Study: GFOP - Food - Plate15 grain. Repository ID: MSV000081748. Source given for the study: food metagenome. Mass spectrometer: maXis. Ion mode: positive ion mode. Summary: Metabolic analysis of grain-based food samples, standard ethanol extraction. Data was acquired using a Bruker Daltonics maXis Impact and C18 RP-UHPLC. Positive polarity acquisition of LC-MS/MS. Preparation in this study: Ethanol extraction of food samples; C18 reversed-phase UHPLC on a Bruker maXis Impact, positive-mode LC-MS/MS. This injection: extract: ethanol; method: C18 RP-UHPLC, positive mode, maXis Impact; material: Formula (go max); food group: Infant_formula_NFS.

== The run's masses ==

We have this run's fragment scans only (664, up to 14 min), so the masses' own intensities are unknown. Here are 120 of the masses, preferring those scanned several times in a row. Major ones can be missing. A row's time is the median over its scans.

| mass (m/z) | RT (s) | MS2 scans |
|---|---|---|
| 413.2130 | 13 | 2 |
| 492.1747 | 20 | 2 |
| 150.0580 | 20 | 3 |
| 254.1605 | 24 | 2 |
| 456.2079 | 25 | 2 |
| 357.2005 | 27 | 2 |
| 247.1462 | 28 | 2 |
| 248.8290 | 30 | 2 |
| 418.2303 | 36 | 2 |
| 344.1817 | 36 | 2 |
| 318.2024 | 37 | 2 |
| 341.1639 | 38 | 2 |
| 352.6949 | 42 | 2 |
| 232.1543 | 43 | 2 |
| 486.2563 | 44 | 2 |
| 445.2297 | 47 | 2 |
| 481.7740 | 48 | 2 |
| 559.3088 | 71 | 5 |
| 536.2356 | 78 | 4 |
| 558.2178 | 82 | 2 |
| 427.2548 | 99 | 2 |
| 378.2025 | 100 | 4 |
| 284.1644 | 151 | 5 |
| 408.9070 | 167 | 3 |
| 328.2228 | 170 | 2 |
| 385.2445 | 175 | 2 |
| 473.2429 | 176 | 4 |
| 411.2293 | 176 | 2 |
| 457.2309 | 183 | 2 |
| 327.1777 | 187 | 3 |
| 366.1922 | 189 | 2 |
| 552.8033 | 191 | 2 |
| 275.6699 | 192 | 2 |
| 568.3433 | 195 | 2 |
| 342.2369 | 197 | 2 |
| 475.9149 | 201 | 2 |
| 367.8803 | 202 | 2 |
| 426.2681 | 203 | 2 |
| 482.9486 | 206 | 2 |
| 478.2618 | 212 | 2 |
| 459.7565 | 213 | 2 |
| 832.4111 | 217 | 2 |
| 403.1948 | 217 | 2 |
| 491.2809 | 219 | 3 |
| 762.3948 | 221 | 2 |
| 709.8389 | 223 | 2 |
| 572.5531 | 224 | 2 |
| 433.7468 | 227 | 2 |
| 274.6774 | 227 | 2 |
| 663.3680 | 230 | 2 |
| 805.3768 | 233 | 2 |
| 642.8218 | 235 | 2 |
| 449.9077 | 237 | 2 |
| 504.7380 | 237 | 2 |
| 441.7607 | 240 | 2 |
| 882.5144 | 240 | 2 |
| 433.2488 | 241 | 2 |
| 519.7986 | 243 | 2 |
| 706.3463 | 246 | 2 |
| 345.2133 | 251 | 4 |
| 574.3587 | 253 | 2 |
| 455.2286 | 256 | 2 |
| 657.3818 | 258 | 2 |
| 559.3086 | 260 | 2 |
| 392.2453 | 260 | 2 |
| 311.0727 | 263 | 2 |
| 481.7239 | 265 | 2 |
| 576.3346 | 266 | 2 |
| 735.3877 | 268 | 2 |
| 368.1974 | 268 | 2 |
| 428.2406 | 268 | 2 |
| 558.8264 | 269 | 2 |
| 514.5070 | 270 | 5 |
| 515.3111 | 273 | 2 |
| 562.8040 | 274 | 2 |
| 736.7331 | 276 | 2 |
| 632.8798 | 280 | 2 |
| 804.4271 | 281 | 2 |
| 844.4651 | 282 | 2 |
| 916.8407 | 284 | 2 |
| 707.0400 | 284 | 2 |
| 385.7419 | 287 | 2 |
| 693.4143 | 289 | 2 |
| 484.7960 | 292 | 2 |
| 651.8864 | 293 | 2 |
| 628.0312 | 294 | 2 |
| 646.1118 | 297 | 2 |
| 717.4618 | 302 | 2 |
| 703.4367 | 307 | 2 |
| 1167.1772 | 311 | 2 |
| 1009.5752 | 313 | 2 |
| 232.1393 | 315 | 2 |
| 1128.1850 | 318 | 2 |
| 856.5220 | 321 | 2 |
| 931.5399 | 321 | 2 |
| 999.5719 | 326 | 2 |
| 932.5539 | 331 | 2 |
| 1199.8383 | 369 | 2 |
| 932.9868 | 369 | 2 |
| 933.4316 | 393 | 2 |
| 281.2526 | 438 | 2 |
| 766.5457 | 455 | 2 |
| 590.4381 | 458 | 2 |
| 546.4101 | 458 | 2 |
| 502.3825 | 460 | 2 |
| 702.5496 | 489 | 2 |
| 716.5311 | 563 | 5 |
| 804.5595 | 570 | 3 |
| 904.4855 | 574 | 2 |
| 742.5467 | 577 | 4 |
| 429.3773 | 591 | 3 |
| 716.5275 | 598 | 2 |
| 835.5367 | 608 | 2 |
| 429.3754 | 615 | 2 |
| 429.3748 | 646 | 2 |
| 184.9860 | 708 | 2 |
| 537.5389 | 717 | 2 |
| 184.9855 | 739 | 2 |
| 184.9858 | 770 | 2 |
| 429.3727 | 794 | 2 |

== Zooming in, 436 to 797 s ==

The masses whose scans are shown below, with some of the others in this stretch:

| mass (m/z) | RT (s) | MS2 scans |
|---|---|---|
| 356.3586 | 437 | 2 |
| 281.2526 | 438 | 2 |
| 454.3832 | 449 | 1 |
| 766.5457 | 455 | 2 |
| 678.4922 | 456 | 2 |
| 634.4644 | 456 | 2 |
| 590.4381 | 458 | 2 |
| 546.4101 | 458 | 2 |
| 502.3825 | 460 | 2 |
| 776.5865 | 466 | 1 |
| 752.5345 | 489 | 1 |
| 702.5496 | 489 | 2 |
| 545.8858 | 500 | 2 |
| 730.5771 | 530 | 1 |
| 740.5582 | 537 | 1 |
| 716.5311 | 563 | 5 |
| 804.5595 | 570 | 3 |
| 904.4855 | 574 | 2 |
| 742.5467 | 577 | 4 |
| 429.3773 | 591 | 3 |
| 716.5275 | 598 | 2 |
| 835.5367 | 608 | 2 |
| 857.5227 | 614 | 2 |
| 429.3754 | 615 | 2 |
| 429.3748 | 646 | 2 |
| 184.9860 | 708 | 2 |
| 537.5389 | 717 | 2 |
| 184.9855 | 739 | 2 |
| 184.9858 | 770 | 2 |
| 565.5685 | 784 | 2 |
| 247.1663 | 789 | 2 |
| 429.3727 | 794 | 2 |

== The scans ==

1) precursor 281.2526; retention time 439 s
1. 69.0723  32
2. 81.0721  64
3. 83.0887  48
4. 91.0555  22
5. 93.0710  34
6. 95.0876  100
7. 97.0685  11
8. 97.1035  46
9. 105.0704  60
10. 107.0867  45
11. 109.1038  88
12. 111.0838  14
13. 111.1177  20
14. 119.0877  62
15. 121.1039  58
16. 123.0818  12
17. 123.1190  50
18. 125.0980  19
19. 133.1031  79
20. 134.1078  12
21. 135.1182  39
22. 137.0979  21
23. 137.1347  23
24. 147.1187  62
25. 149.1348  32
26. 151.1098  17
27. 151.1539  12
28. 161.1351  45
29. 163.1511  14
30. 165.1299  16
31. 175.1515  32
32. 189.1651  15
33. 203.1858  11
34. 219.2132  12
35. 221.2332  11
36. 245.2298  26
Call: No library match. No confident formula.

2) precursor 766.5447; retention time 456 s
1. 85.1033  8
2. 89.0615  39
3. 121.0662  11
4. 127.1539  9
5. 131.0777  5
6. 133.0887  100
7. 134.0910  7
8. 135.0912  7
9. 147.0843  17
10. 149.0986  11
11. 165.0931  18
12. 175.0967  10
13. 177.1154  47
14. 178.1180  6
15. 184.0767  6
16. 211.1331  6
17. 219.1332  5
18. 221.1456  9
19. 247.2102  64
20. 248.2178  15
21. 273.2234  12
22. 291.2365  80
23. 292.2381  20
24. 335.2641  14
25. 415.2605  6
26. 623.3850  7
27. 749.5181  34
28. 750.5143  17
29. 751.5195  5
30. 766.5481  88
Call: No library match. No confident formula. Mass differences fit NH3 to 749.5181. Low-mass fragments fit 135.0912 C8H11N2+.

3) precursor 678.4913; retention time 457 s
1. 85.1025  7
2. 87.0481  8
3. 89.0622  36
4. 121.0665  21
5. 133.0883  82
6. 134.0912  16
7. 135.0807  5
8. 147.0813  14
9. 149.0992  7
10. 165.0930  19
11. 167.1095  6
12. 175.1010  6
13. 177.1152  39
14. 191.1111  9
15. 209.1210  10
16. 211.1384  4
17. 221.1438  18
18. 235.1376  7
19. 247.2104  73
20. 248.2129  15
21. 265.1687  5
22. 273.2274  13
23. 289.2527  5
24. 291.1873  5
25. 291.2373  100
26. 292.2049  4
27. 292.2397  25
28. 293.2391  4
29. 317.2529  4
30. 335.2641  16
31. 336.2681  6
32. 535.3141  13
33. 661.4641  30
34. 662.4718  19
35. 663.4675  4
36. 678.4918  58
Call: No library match. No confident formula. Mass differences fit NH3 to 661.4641. Low-mass fragments fit 135.0807 C9H11O+.

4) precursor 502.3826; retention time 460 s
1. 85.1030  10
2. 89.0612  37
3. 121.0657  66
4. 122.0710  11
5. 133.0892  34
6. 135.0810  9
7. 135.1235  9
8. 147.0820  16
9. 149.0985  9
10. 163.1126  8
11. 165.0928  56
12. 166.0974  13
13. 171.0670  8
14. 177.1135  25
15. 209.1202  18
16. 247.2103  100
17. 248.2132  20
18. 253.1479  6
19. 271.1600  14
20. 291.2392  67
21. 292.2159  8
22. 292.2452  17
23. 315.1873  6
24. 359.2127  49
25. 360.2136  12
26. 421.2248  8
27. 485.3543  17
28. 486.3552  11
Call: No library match. No confident formula. Mass differences fit NH3 to 485.3543. Low-mass fragments fit 163.1126 C11H15O+, 135.0810 C9H11O+.

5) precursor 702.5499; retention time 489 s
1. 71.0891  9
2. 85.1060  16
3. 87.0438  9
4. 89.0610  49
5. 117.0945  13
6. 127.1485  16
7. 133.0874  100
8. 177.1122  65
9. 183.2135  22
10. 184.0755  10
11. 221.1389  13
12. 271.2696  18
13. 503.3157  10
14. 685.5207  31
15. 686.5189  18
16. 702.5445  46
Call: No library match. No confident formula. Mass differences fit NH3 to 685.5207. Low-mass fragments fit 127.1485 C9H19+, 87.0438 C4H7O2+.

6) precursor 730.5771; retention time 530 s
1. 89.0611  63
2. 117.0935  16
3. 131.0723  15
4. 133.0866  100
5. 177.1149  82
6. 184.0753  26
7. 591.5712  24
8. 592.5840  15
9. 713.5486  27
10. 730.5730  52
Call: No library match. No confident formula. Mass differences fit NH3 to 713.5486. Low-mass fragments fit 133.0866 C6H13O3+. Possible markers: 133.0866 (polyethylene glycol unit).

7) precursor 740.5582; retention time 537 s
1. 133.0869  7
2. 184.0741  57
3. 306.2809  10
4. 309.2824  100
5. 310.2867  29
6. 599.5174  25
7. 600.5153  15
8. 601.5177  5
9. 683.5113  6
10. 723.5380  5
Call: Lipid: PC O-34:4 (C42H78NO7P, [M+H]+). Sum composition; the individual chains are not resolved.
Assigned peaks:
  184.0741: C5H15NO4P+
  599.5174: C36H72O4P+

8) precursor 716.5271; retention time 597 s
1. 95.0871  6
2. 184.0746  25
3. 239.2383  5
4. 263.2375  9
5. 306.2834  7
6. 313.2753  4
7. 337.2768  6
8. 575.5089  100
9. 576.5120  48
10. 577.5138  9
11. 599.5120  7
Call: Ion formula C39H75NO8P+; adduct and structure open.

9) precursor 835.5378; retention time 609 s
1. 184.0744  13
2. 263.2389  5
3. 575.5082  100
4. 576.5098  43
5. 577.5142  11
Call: Tentative composition C43H80O13P+. Another ion of the same compound would help confirm this.

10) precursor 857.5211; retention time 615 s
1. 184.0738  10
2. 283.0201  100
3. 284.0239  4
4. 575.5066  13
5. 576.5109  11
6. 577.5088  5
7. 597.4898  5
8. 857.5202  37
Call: C43H79NaO13P+; most likely C43H79O13P as [M+Na]+. No structure assigned. Confidence 0.97. Class: Glycerophospholipids.
Assigned peaks:
  597.4898: C39H65O4+
  857.5202: precursor

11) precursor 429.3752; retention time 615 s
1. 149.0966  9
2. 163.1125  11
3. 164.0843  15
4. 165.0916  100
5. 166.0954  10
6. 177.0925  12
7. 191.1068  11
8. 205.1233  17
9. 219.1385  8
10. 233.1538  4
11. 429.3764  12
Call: C29H49O2+; most likely C29H48O2 as [M+H]+. No structure assigned. Confidence 0.74. Class: Prenol lipids.
Assigned peaks:
  149.0966: C10H13O+
  163.1125: C11H15O+
  165.0916: C10H13O2+
  191.1068: C12H15O2+
  205.1233: C13H17O2+
  219.1385: C14H19O2+
  233.1538: C15H21O2+
  429.3764: precursor

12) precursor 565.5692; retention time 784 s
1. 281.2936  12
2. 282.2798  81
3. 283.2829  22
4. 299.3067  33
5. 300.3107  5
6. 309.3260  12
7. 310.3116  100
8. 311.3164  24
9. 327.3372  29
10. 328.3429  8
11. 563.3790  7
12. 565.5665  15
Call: C36H73N2O2+; most likely C36H72N2O2 as [M+H]+. No structure assigned. Confidence 0.99. Class: Fatty Acyls.
Chance of each structure for C36H72N2O2 [M+H]+:
  N-[2-(hexadecanoylamino)ethyl]octadecanamide, CCCCCCCCCCCCCCCCCC(=O)NCCNC(=O)CCCCCCCCCCCCCCC (55%)
  not listed (45%)
Assigned peaks:
  281.2936: C18H37N2+
  282.2798: C18H36NO+
  299.3067: C18H39N2O+
  309.3260: C20H41N2+
  310.3116: C20H40NO+
  327.3372: C20H43N2O+
  565.5665: precursor

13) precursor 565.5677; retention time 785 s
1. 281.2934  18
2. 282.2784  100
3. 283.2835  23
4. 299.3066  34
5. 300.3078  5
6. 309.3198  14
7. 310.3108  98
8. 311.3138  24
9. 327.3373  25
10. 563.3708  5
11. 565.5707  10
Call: C36H73N2O2+; most likely C36H72N2O2 as [M+H]+. No structure assigned. Confidence 0.99. Class: Fatty Acyls.
Chance of each structure for C36H72N2O2 [M+H]+:
  N-[2-(hexadecanoylamino)ethyl]octadecanamide, CCCCCCCCCCCCCCCCCC(=O)NCCNC(=O)CCCCCCCCCCCCCCC (56%)
  not listed (44%)
Assigned peaks:
  282.2784: C18H36NO+
  299.3066: C18H39N2O+
  310.3108: C20H40NO+
  327.3373: C20H43N2O+
  565.5707: precursor

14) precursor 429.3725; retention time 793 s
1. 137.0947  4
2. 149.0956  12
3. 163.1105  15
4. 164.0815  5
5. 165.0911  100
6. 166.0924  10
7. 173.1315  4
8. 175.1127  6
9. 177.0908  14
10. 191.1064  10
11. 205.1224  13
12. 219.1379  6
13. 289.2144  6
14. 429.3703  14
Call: Ion formula C29H49O2+; adduct and structure open. Confidence 0.98. Class: Prenol lipids.
Assigned peaks:
  149.0956: C10H13O+
  165.0911: C10H13O2+
  173.1315: C13H17+
  177.0908: C11H13O2+
  191.1064: C12H15O2+
  205.1224: C13H17O2+
  219.1379: C14H19O2+
  429.3703: precursor

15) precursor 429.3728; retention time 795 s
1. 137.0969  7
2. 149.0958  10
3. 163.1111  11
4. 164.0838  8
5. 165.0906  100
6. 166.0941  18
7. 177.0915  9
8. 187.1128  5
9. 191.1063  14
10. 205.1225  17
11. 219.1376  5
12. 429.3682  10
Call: Ion formula C29H49O2+; adduct and structure open. Confidence 0.98. Class: Prenol lipids.
Chance of each structure for C29H48O2 [M+H]+:
  Cc1c(C)c2c(c(C)c1O)CCC(C)(C=CCC(C)CCCC(C)CCCC(C)C)O2 (26%)
  not listed (74%)
Assigned peaks:
  137.0969: C9H13O+
  149.0958: C10H13O+
  163.1111: C11H15O+
  165.0906: C10H13O2+
  177.0915: C11H13O2+
  191.1063: C12H15O2+
  205.1225: C13H17O2+
  219.1376: C14H19O2+
  429.3682: precursor

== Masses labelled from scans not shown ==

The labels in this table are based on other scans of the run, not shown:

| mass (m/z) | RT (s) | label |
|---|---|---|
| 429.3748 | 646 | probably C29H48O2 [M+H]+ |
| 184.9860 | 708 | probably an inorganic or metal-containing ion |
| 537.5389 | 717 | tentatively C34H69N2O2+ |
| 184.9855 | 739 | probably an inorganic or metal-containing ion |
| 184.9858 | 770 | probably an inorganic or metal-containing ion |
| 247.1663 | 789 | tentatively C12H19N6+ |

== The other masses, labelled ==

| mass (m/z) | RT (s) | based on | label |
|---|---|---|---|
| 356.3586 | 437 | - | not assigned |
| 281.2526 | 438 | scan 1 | not assigned |
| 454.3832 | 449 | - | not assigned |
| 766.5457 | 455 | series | likely an ethoxylated polymer, in a series 44.026 Da apart in neutral mass |
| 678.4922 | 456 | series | likely an ethoxylated polymer, in a series 44.026 Da apart in neutral mass |
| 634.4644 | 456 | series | likely an ethoxylated polymer, in a series 44.026 Da apart in neutral mass |
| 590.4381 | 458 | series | likely an ethoxylated polymer, in a series 44.026 Da apart in neutral mass |
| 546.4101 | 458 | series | likely an ethoxylated polymer, in a series 44.026 Da apart in neutral mass |
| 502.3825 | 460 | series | likely an ethoxylated polymer, in a series 44.026 Da apart in neutral mass |
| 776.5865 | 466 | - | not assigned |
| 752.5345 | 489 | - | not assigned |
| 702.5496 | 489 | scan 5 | not assigned |
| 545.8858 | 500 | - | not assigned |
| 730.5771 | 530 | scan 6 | not assigned |
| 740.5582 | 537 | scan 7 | PC O-34:4, C42H78NO7P [M+H]+ |
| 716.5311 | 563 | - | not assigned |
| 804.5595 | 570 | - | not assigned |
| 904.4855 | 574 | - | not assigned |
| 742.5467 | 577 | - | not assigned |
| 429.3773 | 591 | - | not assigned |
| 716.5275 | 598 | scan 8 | probably C39H75NO8P+ |
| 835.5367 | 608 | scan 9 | tentatively C43H80O13P+ |
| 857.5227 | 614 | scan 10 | probably C43H79O13P [M+Na]+ |
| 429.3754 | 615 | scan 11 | probably C29H48O2 [M+H]+ |
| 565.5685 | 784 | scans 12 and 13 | probably C36H72N2O2 [M+H]+ |
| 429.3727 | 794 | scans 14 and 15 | C29H49O2+ |